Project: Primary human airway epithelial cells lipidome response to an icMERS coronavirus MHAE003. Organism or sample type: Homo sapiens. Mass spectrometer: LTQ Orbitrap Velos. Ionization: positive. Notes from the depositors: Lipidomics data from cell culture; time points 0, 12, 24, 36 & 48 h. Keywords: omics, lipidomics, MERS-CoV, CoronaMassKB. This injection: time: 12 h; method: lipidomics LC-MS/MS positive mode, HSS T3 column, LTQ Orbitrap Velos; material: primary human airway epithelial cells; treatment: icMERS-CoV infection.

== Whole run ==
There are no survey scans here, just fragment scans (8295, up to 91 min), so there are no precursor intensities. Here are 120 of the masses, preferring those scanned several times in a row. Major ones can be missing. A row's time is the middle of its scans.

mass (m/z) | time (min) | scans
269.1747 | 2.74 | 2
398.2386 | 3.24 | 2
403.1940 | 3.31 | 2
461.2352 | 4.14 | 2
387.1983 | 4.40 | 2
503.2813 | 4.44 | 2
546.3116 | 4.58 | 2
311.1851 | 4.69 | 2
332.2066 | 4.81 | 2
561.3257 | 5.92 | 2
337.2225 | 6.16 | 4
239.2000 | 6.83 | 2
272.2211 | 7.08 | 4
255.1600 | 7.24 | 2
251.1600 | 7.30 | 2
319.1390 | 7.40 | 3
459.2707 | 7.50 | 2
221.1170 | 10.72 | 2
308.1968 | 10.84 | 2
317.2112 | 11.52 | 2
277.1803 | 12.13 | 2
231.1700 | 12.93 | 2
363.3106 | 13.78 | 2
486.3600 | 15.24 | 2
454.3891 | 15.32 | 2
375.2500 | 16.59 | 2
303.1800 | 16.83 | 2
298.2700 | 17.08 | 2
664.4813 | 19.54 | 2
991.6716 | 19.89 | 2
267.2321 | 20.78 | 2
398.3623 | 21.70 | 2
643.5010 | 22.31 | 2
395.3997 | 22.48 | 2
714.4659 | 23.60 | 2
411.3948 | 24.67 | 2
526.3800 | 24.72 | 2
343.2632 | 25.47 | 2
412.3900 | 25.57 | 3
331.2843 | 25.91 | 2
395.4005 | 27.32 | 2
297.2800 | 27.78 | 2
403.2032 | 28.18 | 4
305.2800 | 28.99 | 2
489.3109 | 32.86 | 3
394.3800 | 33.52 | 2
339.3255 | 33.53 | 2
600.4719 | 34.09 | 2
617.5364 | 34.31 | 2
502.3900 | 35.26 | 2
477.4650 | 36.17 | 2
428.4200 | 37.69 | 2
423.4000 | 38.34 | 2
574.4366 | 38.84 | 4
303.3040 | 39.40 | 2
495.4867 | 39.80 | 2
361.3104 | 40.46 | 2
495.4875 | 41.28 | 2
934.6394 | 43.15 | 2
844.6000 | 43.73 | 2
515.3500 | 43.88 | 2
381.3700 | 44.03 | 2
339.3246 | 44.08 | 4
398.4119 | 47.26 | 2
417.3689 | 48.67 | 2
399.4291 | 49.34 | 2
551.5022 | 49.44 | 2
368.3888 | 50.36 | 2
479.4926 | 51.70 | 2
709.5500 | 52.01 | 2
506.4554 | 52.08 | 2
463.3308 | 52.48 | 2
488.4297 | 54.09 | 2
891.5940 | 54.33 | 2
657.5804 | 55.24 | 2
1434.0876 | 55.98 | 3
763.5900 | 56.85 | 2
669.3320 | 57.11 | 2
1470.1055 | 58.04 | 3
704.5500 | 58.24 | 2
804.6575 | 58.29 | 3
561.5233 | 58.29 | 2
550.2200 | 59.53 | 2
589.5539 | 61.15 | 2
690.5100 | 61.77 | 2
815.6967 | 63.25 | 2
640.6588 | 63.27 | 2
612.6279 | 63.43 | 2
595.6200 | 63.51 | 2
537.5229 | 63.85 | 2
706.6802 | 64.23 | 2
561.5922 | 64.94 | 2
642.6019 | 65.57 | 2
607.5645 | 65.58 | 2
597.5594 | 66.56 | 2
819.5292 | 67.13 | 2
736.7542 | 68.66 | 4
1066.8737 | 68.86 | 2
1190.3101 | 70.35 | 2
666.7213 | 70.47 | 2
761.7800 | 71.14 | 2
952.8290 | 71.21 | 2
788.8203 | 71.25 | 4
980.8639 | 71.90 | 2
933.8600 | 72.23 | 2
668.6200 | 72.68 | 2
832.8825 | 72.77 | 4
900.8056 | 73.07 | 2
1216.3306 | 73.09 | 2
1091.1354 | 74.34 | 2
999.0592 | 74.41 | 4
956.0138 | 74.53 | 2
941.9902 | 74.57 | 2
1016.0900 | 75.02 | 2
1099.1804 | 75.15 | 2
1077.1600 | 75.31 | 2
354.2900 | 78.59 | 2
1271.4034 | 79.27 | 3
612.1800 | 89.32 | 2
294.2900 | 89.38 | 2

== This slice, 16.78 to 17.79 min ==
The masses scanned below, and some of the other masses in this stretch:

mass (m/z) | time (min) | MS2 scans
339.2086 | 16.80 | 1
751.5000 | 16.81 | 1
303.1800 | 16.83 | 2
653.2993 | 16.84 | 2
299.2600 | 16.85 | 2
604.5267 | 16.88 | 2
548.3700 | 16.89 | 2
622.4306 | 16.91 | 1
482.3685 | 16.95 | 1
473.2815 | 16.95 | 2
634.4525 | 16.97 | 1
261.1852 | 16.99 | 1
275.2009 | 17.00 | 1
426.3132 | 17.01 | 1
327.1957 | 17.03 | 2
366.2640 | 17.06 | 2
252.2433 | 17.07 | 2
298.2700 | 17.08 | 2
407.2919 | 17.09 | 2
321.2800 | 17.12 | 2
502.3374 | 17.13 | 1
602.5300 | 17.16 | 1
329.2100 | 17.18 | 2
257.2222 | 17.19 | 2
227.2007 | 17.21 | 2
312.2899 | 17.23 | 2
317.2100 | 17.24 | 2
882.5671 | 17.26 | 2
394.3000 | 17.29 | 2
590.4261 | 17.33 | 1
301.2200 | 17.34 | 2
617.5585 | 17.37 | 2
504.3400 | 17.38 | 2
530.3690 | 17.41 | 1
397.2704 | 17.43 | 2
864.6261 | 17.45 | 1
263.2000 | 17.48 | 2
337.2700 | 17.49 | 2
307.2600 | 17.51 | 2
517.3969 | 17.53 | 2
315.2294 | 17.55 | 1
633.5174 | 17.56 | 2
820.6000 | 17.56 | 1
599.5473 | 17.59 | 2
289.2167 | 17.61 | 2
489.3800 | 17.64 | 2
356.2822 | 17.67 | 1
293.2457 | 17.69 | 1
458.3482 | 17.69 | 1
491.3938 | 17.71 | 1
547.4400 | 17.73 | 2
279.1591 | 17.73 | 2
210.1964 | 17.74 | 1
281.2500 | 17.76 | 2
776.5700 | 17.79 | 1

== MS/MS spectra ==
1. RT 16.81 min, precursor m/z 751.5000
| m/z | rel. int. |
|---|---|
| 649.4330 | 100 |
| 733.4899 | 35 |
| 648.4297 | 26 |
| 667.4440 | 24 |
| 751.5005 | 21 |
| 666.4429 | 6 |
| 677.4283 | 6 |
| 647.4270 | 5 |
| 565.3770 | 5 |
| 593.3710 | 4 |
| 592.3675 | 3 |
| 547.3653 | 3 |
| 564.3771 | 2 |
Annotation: Candidate ion formulas, none certain: C41H72N2O8P+ 0.34; C43H67N4O7+ 0.18. Mass differences fit H2O to 733.4899.

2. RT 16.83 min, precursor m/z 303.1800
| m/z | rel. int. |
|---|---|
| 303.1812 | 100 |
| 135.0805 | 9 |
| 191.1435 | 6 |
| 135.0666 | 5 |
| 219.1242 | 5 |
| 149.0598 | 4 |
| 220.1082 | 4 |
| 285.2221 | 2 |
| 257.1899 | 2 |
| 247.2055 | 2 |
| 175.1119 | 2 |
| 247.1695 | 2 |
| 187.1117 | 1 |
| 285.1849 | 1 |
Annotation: Unknown.

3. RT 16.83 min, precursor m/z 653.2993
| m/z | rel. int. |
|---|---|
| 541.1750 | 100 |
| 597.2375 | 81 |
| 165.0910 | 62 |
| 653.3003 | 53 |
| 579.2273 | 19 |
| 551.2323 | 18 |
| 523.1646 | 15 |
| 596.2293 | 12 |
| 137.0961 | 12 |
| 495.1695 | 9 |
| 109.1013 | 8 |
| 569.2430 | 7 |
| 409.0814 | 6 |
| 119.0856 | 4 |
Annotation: Candidate ion formulas, none certain: C29H49O16+ 0.88. If right, neutral C29H48O16, [M+H]+. Assuming C29H49O16+: assigned product ions: 597.2375 C25H41O16+, 579.2273 C25H39O15+, 569.2430 C24H41O15+, 551.2323 C24H39O14+, 541.1750 C21H33O16+, 523.1646 C21H31O15+, 495.1695 C20H31O14+, 409.0814 C11H21O16+, 165.0910 C10H13O2+, 137.0961 C9H13O+, 119.0856 C9H11+, 109.1013 C8H13+. Mass differences fit C4H8 to 597.2375.

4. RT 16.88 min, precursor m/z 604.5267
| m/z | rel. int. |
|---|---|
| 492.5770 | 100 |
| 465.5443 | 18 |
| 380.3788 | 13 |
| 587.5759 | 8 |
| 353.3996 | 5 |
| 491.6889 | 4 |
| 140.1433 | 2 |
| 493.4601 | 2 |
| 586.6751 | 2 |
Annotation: Reads as inorganic or metal-containing ion. This scan alone may not settle the call.

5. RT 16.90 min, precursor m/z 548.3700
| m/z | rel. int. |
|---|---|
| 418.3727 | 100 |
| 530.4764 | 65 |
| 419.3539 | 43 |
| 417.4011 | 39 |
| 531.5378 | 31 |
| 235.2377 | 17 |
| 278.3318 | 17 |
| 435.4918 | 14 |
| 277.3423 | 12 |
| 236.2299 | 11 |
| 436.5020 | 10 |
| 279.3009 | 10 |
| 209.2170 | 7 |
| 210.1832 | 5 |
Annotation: Tentative composition C28H55NO7P+. This scan alone may not settle the call. Much of the strong signal is not assigned to this ion.

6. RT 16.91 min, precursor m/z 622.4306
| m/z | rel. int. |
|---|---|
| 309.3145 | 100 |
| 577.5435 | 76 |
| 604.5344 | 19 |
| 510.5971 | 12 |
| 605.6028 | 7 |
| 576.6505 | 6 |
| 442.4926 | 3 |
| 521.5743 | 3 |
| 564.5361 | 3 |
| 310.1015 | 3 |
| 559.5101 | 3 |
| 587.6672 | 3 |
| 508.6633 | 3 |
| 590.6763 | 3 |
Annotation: Composition C35H60NO8+; not identified further. This scan alone may not settle the call. Much of the strong signal is not assigned to this ion.

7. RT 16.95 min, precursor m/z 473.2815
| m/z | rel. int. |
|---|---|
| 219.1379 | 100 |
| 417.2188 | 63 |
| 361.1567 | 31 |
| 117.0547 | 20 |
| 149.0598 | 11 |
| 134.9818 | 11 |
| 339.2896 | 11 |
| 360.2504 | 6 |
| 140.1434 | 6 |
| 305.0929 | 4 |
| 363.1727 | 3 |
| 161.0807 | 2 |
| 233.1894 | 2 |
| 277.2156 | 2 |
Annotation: Mass differences fit C4H8 to 417.2188. Small ions: 140.1434 C9H18N+, 117.0547 C5H9O3+.

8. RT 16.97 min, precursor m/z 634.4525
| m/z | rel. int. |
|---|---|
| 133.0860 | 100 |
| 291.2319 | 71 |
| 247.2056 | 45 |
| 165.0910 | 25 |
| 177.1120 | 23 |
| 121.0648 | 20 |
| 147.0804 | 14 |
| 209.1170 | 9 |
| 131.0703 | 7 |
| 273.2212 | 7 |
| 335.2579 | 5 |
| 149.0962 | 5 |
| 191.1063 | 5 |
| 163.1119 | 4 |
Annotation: [M+NH4]+ of C33H60O10; best candidate, uncertain: Nonoxynol-9, CCCCCCCCCc1ccc(OCCOCCOCCOCCOCCOCCOCCOCCOCCO)cc1.
Annotated peaks: m/z 335.2579 C21H35O3+; m/z 291.2319 C19H31O2+; m/z 273.2212 C19H29O+; m/z 247.2056 C17H27O+; m/z 209.1170 C12H17O3+; m/z 191.1063 C12H15O2+; m/z 177.1120 C8H17O4+; m/z 165.0910 C10H13O2+; m/z 163.1119 C11H15O+; m/z 149.0962 C10H13O+; m/z 147.0804 C10H11O+; m/z 133.0860 C6H13O3+; m/z 131.0703 C6H11O3+; m/z 121.0648 C8H9O+
Chance of each structure for C33H60O10 [M+NH4]+: Nonoxynol-9, CCCCCCCCCc1ccc(OCCOCCOCCOCCOCCOCCOCCOCCOCCO)cc1 0.66; CCC(C)CC(C)(CC)c1ccc(OCCOCCOCCOCCOCCOCCOCCOCCOCCO)cc1 0.06; CCC(C)CCC(CC)c1ccc(OCCOCCOCCOCCOCCOCCOCCOCCOCCO)cc1 0.05; CCCCCCC(C)(C)c1ccc(OCCOCCOCCOCCOCCOCCOCCOCCOCCO)cc1 0.04; other 0.19

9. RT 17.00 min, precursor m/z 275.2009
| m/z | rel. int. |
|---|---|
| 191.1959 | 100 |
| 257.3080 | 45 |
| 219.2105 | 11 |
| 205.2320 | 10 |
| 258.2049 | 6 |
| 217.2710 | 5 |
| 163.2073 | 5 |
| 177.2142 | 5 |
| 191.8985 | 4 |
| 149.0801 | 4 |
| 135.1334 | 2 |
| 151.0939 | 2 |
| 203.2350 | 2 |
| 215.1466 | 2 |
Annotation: Tentative composition C18H27O2+. This scan alone may not settle the call. Much of the strong signal is not assigned to this ion.

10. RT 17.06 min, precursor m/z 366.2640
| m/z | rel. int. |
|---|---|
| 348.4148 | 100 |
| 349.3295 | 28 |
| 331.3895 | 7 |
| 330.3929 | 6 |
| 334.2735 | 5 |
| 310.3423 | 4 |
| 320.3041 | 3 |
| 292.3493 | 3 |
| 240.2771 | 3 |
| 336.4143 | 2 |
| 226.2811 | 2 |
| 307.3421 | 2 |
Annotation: Tentative composition C21H36NO4+. This scan alone may not settle the call. Much of the strong signal is not assigned to this ion.

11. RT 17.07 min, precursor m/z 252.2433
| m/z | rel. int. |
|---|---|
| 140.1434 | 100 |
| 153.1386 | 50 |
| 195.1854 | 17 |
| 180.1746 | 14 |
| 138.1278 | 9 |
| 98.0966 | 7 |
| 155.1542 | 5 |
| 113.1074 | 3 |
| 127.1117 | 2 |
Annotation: C15H30N3+; most likely C15H29N3 as [M+H]+. No structure assigned.
Annotated peaks: m/z 195.1854 C12H23N2+ loss of C3H7N; m/z 180.1746 C12H22N+ loss of C3H8N2; m/z 155.1542 C9H19N2+ loss of C6H11N; m/z 153.1386 C9H17N2+ loss of C6H13N; m/z 140.1434 C9H18N+; m/z 138.1278 C9H16N+; m/z 98.0966 C6H12N+

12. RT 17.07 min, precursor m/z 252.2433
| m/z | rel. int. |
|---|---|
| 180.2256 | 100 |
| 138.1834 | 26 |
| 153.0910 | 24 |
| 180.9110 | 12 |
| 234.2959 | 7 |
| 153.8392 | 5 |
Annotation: Composition C15H30N3+; not identified further. This scan alone may not settle the call. Much of the strong signal is not assigned to this ion.

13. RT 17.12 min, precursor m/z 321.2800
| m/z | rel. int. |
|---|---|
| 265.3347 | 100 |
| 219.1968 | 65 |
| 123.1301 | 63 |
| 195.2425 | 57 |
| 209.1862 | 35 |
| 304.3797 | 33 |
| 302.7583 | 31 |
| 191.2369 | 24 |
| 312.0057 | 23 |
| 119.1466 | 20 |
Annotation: Tentative composition C21H37O2+. This scan alone may not settle the call. Much of the strong signal is not assigned to this ion.

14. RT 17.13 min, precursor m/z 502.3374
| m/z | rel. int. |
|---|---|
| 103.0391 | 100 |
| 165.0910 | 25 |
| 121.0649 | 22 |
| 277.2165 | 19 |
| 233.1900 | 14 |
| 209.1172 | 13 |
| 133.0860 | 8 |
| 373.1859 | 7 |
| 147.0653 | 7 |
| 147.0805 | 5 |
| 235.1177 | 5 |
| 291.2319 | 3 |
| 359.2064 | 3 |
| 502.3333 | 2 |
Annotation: [M+NH4]+ of C26H44O8; best candidate, uncertain: CC(C)(C)CC(C)(C)c1ccc(OCCOCCOCCOCCOCCOCC(=O)O)cc1. Class: Benzene and substituted derivatives.
Annotated peaks: m/z 502.3333 C26H48NO8+ (precursor); m/z 373.1859 C18H29O8+; m/z 277.2165 C18H29O2+; m/z 235.1177 C10H19O6+; m/z 233.1900 C16H25O+; m/z 209.1172 C12H17O3+; m/z 165.0910 C10H13O2+; m/z 147.0805 C10H11O+; m/z 147.0653 C6H11O4+; m/z 133.0860 C6H13O3+; m/z 121.0649 C8H9O+; m/z 103.0391 C4H7O3+
Chance of each structure for C26H44O8 [M+NH4]+: CC(C)(C)CC(C)(C)c1ccc(OCCOCCOCCOCCOCCOCC(=O)O)cc1 0.68; CCCCCC(C)(C)c1ccc(OCCOCCOCCOCCOCCOCC(=O)O)cc1 0.05; CCCCCCCCc1ccc(OCCOCCOCCOCCOCCOCC(=O)O)cc1 0.04; other 0.23

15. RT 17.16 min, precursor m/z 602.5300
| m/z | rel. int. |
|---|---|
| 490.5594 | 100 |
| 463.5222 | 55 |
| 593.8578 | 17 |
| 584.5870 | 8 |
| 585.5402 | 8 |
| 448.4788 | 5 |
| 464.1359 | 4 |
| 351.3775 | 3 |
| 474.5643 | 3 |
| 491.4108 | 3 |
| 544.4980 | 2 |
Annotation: Reads as inorganic or metal-containing ion.

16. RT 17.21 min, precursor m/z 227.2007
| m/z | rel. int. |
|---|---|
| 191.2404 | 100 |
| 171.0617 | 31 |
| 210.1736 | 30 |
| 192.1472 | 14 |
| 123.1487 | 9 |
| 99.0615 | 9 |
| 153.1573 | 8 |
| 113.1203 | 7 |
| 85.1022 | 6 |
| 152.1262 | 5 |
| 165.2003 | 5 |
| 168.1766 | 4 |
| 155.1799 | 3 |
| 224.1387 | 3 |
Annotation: Composition C14H27O2+; not identified further. This scan alone may not settle the call. Much of the strong signal is not assigned to this ion.

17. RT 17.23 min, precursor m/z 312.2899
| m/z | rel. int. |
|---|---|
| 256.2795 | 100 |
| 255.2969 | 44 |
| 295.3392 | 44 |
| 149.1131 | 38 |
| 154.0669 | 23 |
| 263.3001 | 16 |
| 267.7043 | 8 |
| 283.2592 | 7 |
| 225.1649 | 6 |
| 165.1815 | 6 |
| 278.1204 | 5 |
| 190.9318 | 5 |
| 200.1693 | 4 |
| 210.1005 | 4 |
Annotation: Tentative composition C19H38NO2+. Much of the strong signal is not assigned to this ion.

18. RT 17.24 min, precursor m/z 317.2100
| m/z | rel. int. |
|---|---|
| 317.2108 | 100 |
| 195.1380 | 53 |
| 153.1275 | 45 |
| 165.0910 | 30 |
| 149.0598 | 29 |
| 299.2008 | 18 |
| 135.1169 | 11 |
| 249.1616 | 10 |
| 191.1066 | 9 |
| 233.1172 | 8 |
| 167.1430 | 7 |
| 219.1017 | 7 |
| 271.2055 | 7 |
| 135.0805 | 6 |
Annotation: Composition C20H29O3+; not identified further.
Annotated peaks: m/z 317.2108 C20H29O3+ (precursor); m/z 299.2008 C20H27O2+ loss of H2O; m/z 271.2055 C19H27O+ loss of CH2O2; m/z 233.1172 C14H17O3+ loss of C6H12; m/z 219.1017 C13H15O3+ loss of C7H14; m/z 195.1380 C12H19O2+; m/z 191.1066 C12H15O2+; m/z 167.1430 C11H19O+; m/z 165.0910 C10H13O2+; m/z 153.1275 C10H17O+; m/z 149.0598 C9H9O2+; m/z 135.1169 C10H15+; m/z 135.0805 C9H11O+

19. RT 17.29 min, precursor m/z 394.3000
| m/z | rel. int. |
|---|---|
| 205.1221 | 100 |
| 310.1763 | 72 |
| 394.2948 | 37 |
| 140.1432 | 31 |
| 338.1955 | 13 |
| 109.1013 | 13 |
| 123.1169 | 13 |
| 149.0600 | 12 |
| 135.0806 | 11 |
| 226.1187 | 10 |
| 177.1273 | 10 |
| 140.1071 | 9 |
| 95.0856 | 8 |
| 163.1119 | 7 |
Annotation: Small ions: 140.1432 C9H18N+, 123.1169 C9H15+, 109.1013 C8H13+, 95.0856 C7H11+.

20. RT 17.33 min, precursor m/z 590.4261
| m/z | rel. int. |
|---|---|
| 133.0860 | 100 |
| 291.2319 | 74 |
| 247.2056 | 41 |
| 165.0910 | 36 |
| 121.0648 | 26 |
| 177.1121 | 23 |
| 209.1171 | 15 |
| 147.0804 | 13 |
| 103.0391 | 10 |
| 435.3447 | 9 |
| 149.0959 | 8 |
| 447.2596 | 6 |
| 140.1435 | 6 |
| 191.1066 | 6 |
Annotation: Tentatively CCCCCCCCCc1ccc(OCCOCCOCCOCCOCCOCCOCCOCCO)cc1 or a related isomer (C31H56O9, [M+NH4]+).
Annotated peaks: m/z 447.2596 C22H39O9+; m/z 291.2319 C19H31O2+; m/z 247.2056 C17H27O+; m/z 209.1171 C12H17O3+; m/z 191.1066 C12H15O2+; m/z 165.0910 C10H13O2+; m/z 149.0959 C10H13O+; m/z 147.0804 C10H11O+; m/z 121.0648 C8H9O+; m/z 103.0391 C4H7O3+
Chance of each structure for C31H56O9 [M+NH4]+: CCCCCCCCCc1ccc(OCCOCCOCCOCCOCCOCCOCCOCCO)cc1 0.26; CCCCCCC(C)(C)c1ccc(OCCOCCOCCOCCOCCOCCOCCOCCO)cc1 0.11; other 0.63

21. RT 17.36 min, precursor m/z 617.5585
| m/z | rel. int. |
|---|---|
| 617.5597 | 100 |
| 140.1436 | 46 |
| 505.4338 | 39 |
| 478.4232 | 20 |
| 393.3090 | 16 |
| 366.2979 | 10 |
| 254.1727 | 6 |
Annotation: Reads as inorganic or metal-containing ion. This scan alone may not settle the call.

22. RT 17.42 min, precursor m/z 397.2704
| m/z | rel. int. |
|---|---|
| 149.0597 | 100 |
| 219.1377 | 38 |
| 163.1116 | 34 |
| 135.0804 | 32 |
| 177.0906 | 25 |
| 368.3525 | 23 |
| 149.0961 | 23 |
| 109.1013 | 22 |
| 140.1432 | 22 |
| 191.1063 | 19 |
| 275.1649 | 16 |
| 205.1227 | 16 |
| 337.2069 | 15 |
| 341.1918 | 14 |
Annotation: Small ions: 140.1432 C9H18N+, 109.1013 C8H13+.

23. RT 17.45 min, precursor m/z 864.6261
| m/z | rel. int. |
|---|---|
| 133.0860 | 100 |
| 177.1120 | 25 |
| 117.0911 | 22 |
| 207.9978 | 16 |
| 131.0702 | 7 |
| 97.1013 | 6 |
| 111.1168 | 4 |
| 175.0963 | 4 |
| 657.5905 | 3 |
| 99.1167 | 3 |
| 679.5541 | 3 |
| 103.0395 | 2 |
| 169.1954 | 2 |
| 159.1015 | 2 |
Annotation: C42H90NO16+; most likely C42H86O16 as [M+NH4]+. No structure assigned.
Annotated peaks: m/z 177.1120 C8H17O4+; m/z 133.0860 C6H13O3+; m/z 131.0702 C6H11O3+; m/z 117.0911 C6H13O2+; m/z 111.1168 C8H15+; m/z 97.1013 C7H13+
Chance of each structure for C42H86O16 [M+NH4]+: CCCCCCCCCCCCOCCOCCOCCOCCOCCOCCOCCOCCOCCOCCOCCOCCOCCOCCOCCO 0.45; other 0.55

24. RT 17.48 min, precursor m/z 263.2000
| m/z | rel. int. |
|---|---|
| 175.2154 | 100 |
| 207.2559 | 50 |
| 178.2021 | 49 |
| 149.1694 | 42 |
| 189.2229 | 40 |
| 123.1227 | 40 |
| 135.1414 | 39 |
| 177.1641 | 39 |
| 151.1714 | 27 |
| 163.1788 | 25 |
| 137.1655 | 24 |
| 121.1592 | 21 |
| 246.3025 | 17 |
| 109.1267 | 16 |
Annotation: Tentative composition C17H27O2+. This scan alone may not settle the call.

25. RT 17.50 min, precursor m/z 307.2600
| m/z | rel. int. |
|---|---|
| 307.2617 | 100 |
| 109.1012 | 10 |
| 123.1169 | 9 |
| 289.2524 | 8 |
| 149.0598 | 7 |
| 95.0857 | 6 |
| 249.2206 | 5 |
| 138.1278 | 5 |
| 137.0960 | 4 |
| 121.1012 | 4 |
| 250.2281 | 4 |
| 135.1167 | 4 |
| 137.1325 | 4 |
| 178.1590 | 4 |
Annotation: Composition C20H35O2+; not identified further.
Annotated peaks: m/z 307.2617 C20H35O2+ (precursor); m/z 289.2524 C20H33O+ loss of H2O; m/z 249.2206 C17H29O+ loss of C3H6O; m/z 137.1325 C10H17+; m/z 137.0960 C9H13O+; m/z 135.1167 C10H15+; m/z 123.1169 C9H15+; m/z 121.1012 C9H13+; m/z 109.1012 C8H13+; m/z 95.0857 C7H11+

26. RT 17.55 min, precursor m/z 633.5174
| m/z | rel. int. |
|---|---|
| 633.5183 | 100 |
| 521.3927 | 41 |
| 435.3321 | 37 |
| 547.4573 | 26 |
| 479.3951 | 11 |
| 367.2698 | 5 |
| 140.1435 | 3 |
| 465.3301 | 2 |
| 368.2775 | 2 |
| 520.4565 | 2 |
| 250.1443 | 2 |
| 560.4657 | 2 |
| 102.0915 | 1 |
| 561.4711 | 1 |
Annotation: Reads as inorganic or metal-containing ion. This scan alone may not settle the call.

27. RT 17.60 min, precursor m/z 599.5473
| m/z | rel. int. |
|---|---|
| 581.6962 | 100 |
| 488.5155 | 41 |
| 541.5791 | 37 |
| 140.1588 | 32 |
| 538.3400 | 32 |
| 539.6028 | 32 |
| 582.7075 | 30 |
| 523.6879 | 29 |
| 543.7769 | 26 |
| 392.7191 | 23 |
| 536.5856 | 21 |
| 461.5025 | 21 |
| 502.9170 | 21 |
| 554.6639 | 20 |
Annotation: Reads as inorganic or metal-containing ion.

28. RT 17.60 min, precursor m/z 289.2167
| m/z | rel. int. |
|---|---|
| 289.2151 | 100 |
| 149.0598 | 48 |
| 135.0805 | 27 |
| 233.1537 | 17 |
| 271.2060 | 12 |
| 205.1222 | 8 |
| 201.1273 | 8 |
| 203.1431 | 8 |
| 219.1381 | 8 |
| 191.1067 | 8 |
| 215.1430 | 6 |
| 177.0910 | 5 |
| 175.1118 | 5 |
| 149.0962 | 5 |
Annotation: Composition C19H29O2+; not identified further.
Annotated peaks: m/z 289.2151 C19H29O2+ (precursor); m/z 271.2060 C19H27O+ loss of H2O; m/z 233.1537 C15H21O2+ loss of C4H8; m/z 219.1381 C14H19O2+ loss of C5H10; m/z 215.1430 C15H19O+ loss of C4H10O; m/z 205.1222 C13H17O2+ loss of C6H12; m/z 203.1431 C14H19O+ loss of C5H10O; m/z 201.1273 C14H17O+ loss of C5H12O; m/z 191.1067 C12H15O2+ loss of C7H14; m/z 177.0910 C11H13O2+; m/z 175.1118 C12H15O+; m/z 149.0962 C10H13O+; m/z 149.0598 C9H9O2+; m/z 135.0805 C9H11O+

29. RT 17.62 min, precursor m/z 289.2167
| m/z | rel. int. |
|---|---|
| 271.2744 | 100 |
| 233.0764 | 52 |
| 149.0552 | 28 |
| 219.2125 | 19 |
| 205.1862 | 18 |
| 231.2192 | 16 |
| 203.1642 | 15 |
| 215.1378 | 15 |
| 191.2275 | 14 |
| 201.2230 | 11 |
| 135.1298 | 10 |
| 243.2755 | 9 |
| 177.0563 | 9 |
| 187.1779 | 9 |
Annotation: Composition C19H29O2+; not identified further. This scan alone may not settle the call. Much of the strong signal is not assigned to this ion.

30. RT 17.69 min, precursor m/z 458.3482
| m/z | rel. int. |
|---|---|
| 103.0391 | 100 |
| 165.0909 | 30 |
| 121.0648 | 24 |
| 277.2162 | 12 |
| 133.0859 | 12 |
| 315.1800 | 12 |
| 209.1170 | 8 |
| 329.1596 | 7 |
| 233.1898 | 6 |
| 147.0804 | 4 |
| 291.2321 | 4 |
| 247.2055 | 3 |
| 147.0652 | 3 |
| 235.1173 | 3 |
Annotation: Tentatively CCCCCCC(C)(C)c1ccc(OCCOCCOCCOCCOCCO)cc1 or a related isomer (C25H44O6, [M+NH4]+).
Annotated peaks: m/z 315.1800 C16H27O6+; m/z 233.1898 C16H25O+; m/z 209.1170 C12H17O3+; m/z 165.0909 C10H13O2+; m/z 147.0804 C10H11O+; m/z 121.0648 C8H9O+; m/z 103.0391 C4H7O3+
Chance of each structure for C25H44O6 [M+NH4]+: CCCCCCC(C)(C)c1ccc(OCCOCCOCCOCCOCCO)cc1 0.39; CCCCCCCCCc1ccc(OCCOCCOCCOCCOCCO)cc1 0.16; other 0.45

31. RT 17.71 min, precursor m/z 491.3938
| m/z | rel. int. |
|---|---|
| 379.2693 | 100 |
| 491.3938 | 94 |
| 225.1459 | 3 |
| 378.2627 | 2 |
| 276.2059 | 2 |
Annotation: Candidate ion formulas, none certain: C27H55O7+ 0.28; C28H51N4O3+ 0.19.

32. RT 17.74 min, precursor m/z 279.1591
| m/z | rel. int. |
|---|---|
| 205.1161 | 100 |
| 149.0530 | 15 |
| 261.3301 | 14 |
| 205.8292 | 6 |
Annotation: Composition C16H23O4+; not identified further. This scan alone may not settle the call. Much of the strong signal is not assigned to this ion.

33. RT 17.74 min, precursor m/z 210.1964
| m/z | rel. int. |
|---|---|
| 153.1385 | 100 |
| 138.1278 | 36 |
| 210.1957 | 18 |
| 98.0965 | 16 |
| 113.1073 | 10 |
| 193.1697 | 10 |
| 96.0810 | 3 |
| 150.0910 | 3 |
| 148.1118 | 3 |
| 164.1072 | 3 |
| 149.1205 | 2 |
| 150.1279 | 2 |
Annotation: C12H24N3+; most likely C12H23N3 as [M+H]+. No structure assigned.
Annotated peaks: m/z 210.1957 C12H24N3+ (precursor); m/z 193.1697 C12H21N2+ loss of NH3; m/z 153.1385 C9H17N2+ loss of C3H7N; m/z 138.1278 C9H16N+ loss of C3H8N2; m/z 113.1073 C6H13N2+ loss of C6H11N; m/z 98.0965 C6H12N+

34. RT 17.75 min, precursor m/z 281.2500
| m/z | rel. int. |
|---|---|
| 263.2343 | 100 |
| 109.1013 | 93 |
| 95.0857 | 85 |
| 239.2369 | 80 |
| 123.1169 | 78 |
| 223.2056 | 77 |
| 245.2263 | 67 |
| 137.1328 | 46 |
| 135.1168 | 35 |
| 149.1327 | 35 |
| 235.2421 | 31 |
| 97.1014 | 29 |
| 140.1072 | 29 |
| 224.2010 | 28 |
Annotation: Unassigned.

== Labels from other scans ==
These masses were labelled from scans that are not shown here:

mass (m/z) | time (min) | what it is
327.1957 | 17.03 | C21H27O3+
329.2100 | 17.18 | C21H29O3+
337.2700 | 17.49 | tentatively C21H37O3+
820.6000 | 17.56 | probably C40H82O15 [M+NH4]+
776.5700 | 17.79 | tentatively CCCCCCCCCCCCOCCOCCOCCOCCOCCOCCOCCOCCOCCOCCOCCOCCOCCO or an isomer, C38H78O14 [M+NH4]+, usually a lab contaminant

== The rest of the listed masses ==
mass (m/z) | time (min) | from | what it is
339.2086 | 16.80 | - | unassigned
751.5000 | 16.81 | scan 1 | unassigned
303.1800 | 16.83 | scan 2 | unassigned
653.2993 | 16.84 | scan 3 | unassigned
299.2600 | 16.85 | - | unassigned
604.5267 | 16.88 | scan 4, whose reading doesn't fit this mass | unassigned
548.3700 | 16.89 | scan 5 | tentatively C28H55NO7P+ (the spectrum may be mixed)
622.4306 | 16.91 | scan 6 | probably C35H60NO8+ (the spectrum may be mixed)
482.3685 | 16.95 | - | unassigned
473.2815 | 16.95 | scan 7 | unassigned
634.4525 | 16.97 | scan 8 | tentatively Nonoxynol-9, C33H60O10 [M+NH4]+, usually a lab contaminant
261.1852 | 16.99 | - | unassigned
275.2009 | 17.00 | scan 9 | tentatively C18H27O2+ (the spectrum may be mixed)
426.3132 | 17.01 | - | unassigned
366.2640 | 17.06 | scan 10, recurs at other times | tentatively C21H36NO4+ (the spectrum may be mixed) (perhaps background, or a peak's tail)
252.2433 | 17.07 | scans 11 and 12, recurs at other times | probably C15H29N3 [M+H]+ (perhaps background, or a peak's tail)
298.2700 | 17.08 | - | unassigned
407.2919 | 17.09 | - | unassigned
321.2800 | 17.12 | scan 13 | tentatively C21H37O2+ (the spectrum may be mixed)
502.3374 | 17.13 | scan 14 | tentatively CC(C)(C)CC(C)(C)c1ccc(OCCOCCOCCOCCOCCOCC(=O)O)cc1, C26H44O8 [M+NH4]+, usually a lab contaminant
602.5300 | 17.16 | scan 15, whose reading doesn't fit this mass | unassigned
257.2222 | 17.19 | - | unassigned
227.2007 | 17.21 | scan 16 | probably C14H27O2+ (the spectrum may be mixed)
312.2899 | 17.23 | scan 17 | tentatively C19H38NO2+ (the spectrum may be mixed)
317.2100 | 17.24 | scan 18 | C20H29O3+
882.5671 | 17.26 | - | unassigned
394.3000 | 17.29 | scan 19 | unassigned
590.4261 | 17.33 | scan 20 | tentatively CCCCCCCCCc1ccc(OCCOCCOCCOCCOCCOCCOCCOCCO)cc1 or an isomer, C31H56O9 [M+NH4]+, usually a lab contaminant
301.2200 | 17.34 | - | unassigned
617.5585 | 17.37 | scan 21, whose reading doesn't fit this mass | unassigned
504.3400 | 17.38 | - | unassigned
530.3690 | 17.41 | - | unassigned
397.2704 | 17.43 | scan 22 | unassigned
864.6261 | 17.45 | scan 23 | probably C42H86O16 [M+NH4]+
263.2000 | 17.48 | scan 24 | tentatively C17H27O2+
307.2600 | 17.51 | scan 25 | C20H35O2+
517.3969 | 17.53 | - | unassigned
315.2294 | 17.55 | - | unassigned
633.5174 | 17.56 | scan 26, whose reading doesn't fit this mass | unassigned
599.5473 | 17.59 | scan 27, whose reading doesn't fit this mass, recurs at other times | unassigned (perhaps background, or a peak's tail)
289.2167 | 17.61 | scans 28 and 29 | C19H29O2+
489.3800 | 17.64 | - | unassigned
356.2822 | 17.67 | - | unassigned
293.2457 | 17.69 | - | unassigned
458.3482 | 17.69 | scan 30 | tentatively CCCCCCC(C)(C)c1ccc(OCCOCCOCCOCCOCCO)cc1 or an isomer, C25H44O6 [M+NH4]+, usually a lab contaminant
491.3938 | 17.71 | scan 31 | unassigned
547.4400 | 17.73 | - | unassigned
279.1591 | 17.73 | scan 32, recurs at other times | probably C16H23O4+ (the spectrum may be mixed) (perhaps background, or a peak's tail)
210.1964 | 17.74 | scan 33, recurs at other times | probably C12H23N3 [M+H]+ (perhaps background, or a peak's tail)
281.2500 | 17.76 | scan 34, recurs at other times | unassigned (perhaps background, or a peak's tail)